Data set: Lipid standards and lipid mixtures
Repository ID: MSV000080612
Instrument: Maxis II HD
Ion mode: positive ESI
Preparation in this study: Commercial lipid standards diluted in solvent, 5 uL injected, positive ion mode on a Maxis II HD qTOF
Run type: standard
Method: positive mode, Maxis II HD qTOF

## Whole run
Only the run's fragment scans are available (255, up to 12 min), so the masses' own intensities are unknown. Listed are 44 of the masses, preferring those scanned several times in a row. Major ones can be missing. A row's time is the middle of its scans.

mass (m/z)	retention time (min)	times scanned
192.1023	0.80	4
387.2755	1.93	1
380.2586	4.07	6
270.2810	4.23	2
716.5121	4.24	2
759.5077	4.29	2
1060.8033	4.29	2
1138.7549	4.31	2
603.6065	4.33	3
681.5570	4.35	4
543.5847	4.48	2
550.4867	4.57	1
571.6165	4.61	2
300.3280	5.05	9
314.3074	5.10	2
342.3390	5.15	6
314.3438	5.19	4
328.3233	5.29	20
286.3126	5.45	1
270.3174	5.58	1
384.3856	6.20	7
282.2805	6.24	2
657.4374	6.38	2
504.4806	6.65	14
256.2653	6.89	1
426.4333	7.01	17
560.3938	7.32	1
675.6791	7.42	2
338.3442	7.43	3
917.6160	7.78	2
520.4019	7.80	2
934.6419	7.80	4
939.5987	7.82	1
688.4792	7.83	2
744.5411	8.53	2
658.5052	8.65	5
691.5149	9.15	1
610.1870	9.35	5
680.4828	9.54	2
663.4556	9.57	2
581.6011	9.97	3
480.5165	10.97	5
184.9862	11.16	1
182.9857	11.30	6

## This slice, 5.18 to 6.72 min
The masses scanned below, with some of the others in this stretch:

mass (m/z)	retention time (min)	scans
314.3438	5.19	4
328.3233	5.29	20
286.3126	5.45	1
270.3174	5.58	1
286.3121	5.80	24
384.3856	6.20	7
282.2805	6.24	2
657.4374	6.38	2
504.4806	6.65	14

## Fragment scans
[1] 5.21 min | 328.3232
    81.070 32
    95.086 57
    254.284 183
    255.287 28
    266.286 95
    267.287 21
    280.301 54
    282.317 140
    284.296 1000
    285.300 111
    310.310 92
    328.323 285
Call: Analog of SPB 19:1;O2; mass difference +14.0157, +CH2. That gives C20H41NO2 ([M+H]+). Probably one more CH2 (methylated form or homolog); the site is not known. The formula is firmer than the structure.
Peak formulas, by exact mass:
  m/z 254.284 C17H36N+ (loss of C3H6O2)
  m/z 266.286 C18H36N+ (loss of C2H6O2)
  m/z 280.301 C19H38N+ (loss of CH4O2)
  m/z 282.317 C19H40N+ (loss of CH2O2)
  m/z 284.296 C18H38NO+ (loss of C2H4O)
  m/z 310.310 C20H40NO+ (loss of H2O)
  m/z 328.323 C20H42NO2+ precursor

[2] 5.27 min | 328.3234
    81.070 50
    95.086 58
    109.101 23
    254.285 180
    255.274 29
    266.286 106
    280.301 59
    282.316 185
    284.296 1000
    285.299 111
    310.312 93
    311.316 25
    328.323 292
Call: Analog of SPB 19:1;O2; mass difference +14.0157, +CH2. That gives C20H41NO2 ([M+H]+). Suggests one more CH2 (methylated form or homolog). The link is tentative.
Peak formulas, by exact mass:
  m/z 254.285 C17H36N+ (loss of C3H6O2)
  m/z 266.286 C18H36N+ (loss of C2H6O2)
  m/z 280.301 C19H38N+ (loss of CH4O2)
  m/z 282.316 C19H40N+ (loss of CH2O2)
  m/z 284.296 C18H38NO+ (loss of C2H4O)
  m/z 310.312 C20H40NO+ (loss of H2O)
  m/z 328.323 C20H42NO2+ precursor

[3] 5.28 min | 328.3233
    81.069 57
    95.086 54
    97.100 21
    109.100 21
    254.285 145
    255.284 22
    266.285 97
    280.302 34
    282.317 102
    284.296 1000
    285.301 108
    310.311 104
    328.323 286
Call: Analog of SPB 19:1;O2; mass difference +14.0157, +CH2. Likely C20H41NO2, observed as [M+H]+. Suggests one more CH2 (methylated form or homolog). The link is tentative.
Peak formulas, by exact mass:
  m/z 254.285 C17H36N+ (loss of C3H6O2)
  m/z 266.285 C18H36N+ (loss of C2H6O2)
  m/z 280.302 C19H38N+ (loss of CH4O2)
  m/z 282.317 C19H40N+ (loss of CH2O2)
  m/z 284.296 C18H38NO+ (loss of C2H4O)
  m/z 310.311 C20H40NO+ (loss of H2O)
  m/z 328.323 C20H42NO2+ precursor

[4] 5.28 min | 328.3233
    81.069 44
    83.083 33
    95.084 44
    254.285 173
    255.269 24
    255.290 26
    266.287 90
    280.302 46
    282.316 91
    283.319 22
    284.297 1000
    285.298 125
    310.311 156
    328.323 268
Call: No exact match. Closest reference: SPB 19:1;O2 ([M+H]+ 314.3054), shifted by +14.0157 (+CH2). Likely C20H41NO2, observed as [M+H]+. Most simply one more CH2 (methylated form or homolog), position undetermined. The link is tentative.
Peak formulas, by exact mass:
  m/z 254.285 C17H36N+ (loss of C3H6O2)
  m/z 266.287 C18H36N+ (loss of C2H6O2)
  m/z 280.302 C19H38N+ (loss of CH4O2)
  m/z 282.316 C19H40N+ (loss of CH2O2)
  m/z 284.297 C18H38NO+ (loss of C2H4O)
  m/z 310.311 C20H40NO+ (loss of H2O)
  m/z 328.323 C20H42NO2+ precursor

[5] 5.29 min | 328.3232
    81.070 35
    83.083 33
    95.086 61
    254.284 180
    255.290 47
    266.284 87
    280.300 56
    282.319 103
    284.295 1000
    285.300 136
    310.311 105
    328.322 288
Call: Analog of SPB 19:1;O2; mass difference +14.0157, +CH2. Formula C20H41NO2, [M+H]+. Most simply one more CH2 (methylated form or homolog), position undetermined. Treat the relationship as a lead only.
Peak formulas, by exact mass:
  m/z 254.284 C17H36N+ (loss of C3H6O2)
  m/z 266.284 C18H36N+ (loss of C2H6O2)
  m/z 280.300 C19H38N+ (loss of CH4O2)
  m/z 284.295 C18H38NO+ (loss of C2H4O)
  m/z 310.311 C20H40NO+ (loss of H2O)
  m/z 328.322 C20H42NO2+ precursor

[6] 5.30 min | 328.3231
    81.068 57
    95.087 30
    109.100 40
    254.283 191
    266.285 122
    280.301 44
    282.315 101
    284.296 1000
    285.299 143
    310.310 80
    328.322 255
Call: Composition C20H42NO2+; not identified further.
Peak formulas, by exact mass:
  m/z 254.283 C17H36N+ (loss of C3H6O2)
  m/z 266.285 C18H36N+ (loss of C2H6O2)
  m/z 280.301 C19H38N+ (loss of CH4O2)
  m/z 282.315 C19H40N+ (loss of CH2O2)
  m/z 284.296 C18H38NO+ (loss of C2H4O)
  m/z 310.310 C20H40NO+ (loss of H2O)
  m/z 328.322 C20H42NO2+ precursor

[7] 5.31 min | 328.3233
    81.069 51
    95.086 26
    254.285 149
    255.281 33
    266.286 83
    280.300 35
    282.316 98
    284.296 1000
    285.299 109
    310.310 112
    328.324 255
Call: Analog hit: SPB 19:1;O2 | [M+H]+ | delta +14.0157 | +CH2. Formula C20H41NO2, [M+H]+. Suggests one more CH2 (methylated form or homolog). The formula is firmer than the structure.
Peak formulas, by exact mass:
  m/z 254.285 C17H36N+ (loss of C3H6O2)
  m/z 266.286 C18H36N+ (loss of C2H6O2)
  m/z 280.300 C19H38N+ (loss of CH4O2)
  m/z 282.316 C19H40N+ (loss of CH2O2)
  m/z 284.296 C18H38NO+ (loss of C2H4O)
  m/z 310.310 C20H40NO+ (loss of H2O)
  m/z 328.324 C20H42NO2+ precursor

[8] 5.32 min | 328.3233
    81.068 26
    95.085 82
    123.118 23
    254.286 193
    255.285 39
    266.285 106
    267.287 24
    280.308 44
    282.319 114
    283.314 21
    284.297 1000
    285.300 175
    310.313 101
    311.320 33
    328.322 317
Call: Level 3: related to SPB 19:1;O2, with +CH2 (+14.0157 Da). That gives C20H41NO2 ([M+H]+). Probably one more CH2 (methylated form or homolog); the site is not known. The scaffold is a hypothesis.
Peak formulas, by exact mass:
  m/z 254.286 C17H36N+ (loss of C3H6O2)
  m/z 266.285 C18H36N+ (loss of C2H6O2)
  m/z 284.297 C18H38NO+ (loss of C2H4O)
  m/z 310.313 C20H40NO+ (loss of H2O)
  m/z 328.322 C20H42NO2+ precursor

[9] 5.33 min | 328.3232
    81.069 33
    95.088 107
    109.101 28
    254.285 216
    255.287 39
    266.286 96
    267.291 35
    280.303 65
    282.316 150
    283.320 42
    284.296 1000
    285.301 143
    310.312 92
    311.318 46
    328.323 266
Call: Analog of SPB 19:1;O2; mass difference +14.0157, +CH2. Ion C20H42NO2+, neutral C20H41NO2. Probably one more CH2 (methylated form or homolog); the site is not known. Treat the relationship as a lead only.
Peak formulas, by exact mass:
  m/z 254.285 C17H36N+ (loss of C3H6O2)
  m/z 266.286 C18H36N+ (loss of C2H6O2)
  m/z 282.316 C19H40N+ (loss of CH2O2)
  m/z 284.296 C18H38NO+ (loss of C2H4O)
  m/z 310.312 C20H40NO+ (loss of H2O)
  m/z 328.323 C20H42NO2+ precursor

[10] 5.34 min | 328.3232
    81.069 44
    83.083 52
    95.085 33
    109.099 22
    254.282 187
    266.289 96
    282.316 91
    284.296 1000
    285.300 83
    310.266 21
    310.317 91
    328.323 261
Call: Composition C20H42NO2+; not identified further.
Peak formulas, by exact mass:
  m/z 81.069 C6H9+
  m/z 254.282 C17H36N+ (loss of C3H6O2)
  m/z 282.316 C19H40N+ (loss of CH2O2)
  m/z 284.296 C18H38NO+ (loss of C2H4O)
  m/z 328.323 C20H42NO2+ precursor

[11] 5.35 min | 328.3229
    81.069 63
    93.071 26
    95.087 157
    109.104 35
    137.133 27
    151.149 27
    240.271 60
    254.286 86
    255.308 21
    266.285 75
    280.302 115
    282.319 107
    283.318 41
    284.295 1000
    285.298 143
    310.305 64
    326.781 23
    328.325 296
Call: Composition C20H42NO2+; not identified further.
Peak formulas, by exact mass:
  m/z 81.069 C6H9+
  m/z 95.087 C7H11+
  m/z 240.271 C16H34N+ (loss of C4H8O2)
  m/z 254.286 C17H36N+ (loss of C3H6O2)
  m/z 266.285 C18H36N+ (loss of C2H6O2)
  m/z 280.302 C19H38N+ (loss of CH4O2)
  m/z 284.295 C18H38NO+ (loss of C2H4O)
  m/z 328.325 C20H42NO2+ precursor

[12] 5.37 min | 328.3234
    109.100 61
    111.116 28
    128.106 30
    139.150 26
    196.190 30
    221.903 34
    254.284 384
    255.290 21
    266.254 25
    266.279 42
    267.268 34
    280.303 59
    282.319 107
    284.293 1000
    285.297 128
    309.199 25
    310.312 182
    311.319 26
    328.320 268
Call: Composition C20H42NO2+; not identified further.
Peak formulas, by exact mass:
  m/z 109.100 C8H13+
  m/z 254.284 C17H36N+ (loss of C3H6O2)
  m/z 284.293 C18H38NO+ (loss of C2H4O)
  m/z 310.312 C20H40NO+ (loss of H2O)
  m/z 328.320 C20H42NO2+ precursor

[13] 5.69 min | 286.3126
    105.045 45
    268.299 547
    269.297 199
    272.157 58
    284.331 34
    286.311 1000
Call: Likely formula C18H39NO ([M+H]+, ion C18H40NO+).
Peak formulas, by exact mass:
  m/z 268.299 C18H38N+ (loss of H2O)
  m/z 286.311 C18H40NO+ precursor
Ranked candidates for C18H39NO [M+H]+:
  1-(pentadecylamino)propan-2-ol, CCCCCCCCCCCCCCCNCC(C)O: 26%
  other: 74%

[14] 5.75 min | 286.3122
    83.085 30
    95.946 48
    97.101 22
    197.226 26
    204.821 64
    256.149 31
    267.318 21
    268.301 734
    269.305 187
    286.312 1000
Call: [M+H]+ of C18H39NO; a weak lead is 1-aminooctadecan-4-ol, CCCCCCCCCCCCCCC(O)CCCN or something close to it.
Peak formulas, by exact mass:
  m/z 83.085 C6H11+
  m/z 268.301 C18H38N+ (loss of H2O)
  m/z 286.312 C18H40NO+ precursor

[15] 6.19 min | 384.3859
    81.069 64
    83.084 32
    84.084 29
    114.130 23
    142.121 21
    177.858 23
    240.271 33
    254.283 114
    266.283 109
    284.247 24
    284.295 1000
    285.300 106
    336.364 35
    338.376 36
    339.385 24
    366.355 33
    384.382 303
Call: Best ion formula, uncertain: C24H50NO2+.
Peak formulas, by exact mass:
  m/z 81.069 C6H9+
  m/z 254.283 C17H36N+ (loss of C7H14O2)
  m/z 266.283 C18H36N+ (loss of C6H14O2)
  m/z 284.295 C18H38NO+ (loss of C6H12O)
  m/z 384.382 C24H50NO2+ precursor

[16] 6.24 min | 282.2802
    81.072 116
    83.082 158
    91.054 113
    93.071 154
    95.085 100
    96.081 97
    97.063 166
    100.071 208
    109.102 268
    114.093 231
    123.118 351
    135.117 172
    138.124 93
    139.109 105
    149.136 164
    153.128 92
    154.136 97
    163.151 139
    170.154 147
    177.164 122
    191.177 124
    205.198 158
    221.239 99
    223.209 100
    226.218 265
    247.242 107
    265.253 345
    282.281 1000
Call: Composition C18H36NO+; not identified further.
Peak formulas, by exact mass:
  m/z 91.054 C7H7+
  m/z 93.071 C7H9+
  m/z 95.085 C7H11+ (loss of C11H25NO)
  m/z 96.081 C6H10N+ (loss of C12H26O)
  m/z 109.102 C8H13+ (loss of C10H23NO)
  m/z 123.118 C9H15+ (loss of C9H21NO)
  m/z 135.117 C10H15+
  m/z 153.128 C10H17O+ (loss of C8H19N)
  m/z 170.154 C10H20NO+ (loss of C8H16)
  m/z 226.218 C14H28NO+ (loss of C4H8)
  m/z 247.242 C18H31+ (loss of H2O + NH3)
  m/z 265.253 C18H33O+ (loss of NH3)
  m/z 282.281 C18H36NO+ precursor

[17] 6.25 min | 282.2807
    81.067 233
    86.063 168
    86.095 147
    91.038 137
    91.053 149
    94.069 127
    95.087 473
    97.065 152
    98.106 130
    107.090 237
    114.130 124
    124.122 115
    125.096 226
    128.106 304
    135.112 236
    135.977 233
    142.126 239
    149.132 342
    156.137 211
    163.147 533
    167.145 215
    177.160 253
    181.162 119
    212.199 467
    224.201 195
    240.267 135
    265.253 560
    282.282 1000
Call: Tentatively the lipid FA 18:1 amide (C18H35NO, [M+H]+).

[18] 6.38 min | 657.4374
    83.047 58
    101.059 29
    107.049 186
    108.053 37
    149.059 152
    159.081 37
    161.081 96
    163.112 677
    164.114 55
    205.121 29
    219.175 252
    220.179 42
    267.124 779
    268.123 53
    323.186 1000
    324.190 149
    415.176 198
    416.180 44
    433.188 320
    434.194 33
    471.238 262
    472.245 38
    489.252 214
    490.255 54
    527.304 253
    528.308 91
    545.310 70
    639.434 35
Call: [M+H]+ of C39H60O8; best candidate, uncertain: CC(C)(C)c1cc(CCC(=O)OCC(CO)(CO)COC(=O)CCc2cc(C(C)(C)C)c(O)c(C(C)(C)C)c2)cc(C(C)(C)C)c1O. Class: Benzene and substituted derivatives.
Peak formulas, by exact mass:
  m/z 107.049 C7H7O+
  m/z 149.059 C9H9O2+
  m/z 161.081 C7H13O4+
  m/z 163.112 C11H15O+
  m/z 219.175 C15H23O+
  m/z 267.124 C14H19O5+
  m/z 323.186 C18H27O5+
  m/z 415.176 C23H27O7+
  m/z 433.188 C23H29O8+
  m/z 471.238 C27H35O7+ (loss of C12H26O)
  m/z 489.252 C27H37O8+ (loss of C12H24)
  m/z 527.304 C31H43O7+ (loss of C8H18O)
  m/z 545.310 C31H45O8+ (loss of C8H16)
Ranked candidates for C39H60O8 [M+H]+:
  CC(C)(C)c1cc(CCC(=O)OCC(CO)(CO)COC(=O)CCc2cc(C(C)(C)C)c(O)c(C(C)(C)C)c2)cc(C(C)(C)C)c1O: 63%
  CC(C)(C)c1cc(CCC(=O)OCC(C)(COC(=O)CCc2cc(C(C)(C)C)c(O)c(C(C)(C)C)c2)C(O)O)cc(C(C)(C)C)c1O: 7%
  other: 30%

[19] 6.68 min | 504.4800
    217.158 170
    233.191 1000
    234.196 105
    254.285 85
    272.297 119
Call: Formula candidates: C33H62NO2+ 0.82. Under C33H62NO2+: assigned ions: 272.297 C17H38NO+, 254.285 C17H36N+, 233.191 C16H25O+, 217.158 C15H21O+.

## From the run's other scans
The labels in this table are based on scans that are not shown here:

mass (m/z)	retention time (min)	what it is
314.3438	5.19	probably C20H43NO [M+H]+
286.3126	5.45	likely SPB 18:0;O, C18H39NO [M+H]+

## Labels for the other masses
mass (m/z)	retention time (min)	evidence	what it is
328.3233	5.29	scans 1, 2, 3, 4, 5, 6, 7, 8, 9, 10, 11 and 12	probably C20H41NO2 [M+H]+
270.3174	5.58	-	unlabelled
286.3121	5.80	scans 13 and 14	tentatively 1-aminooctadecan-4-ol or an isomer, C18H39NO [M+H]+
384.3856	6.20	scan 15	tentatively C24H50NO2+
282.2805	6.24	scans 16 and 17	tentatively FA 18:1 amide, C18H35NO [M+H]+, usually a lab contaminant
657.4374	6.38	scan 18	tentatively CC(C)(C)c1cc(CCC(=O)OCC(CO)(CO)COC(=O)CCc2cc(C(C)(C)C)c(O)c(C(C)(C)C)c2)cc(C(C)(C)C)c1O, C39H60O8 [M+H]+, usually a lab contaminant
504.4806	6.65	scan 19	unlabelled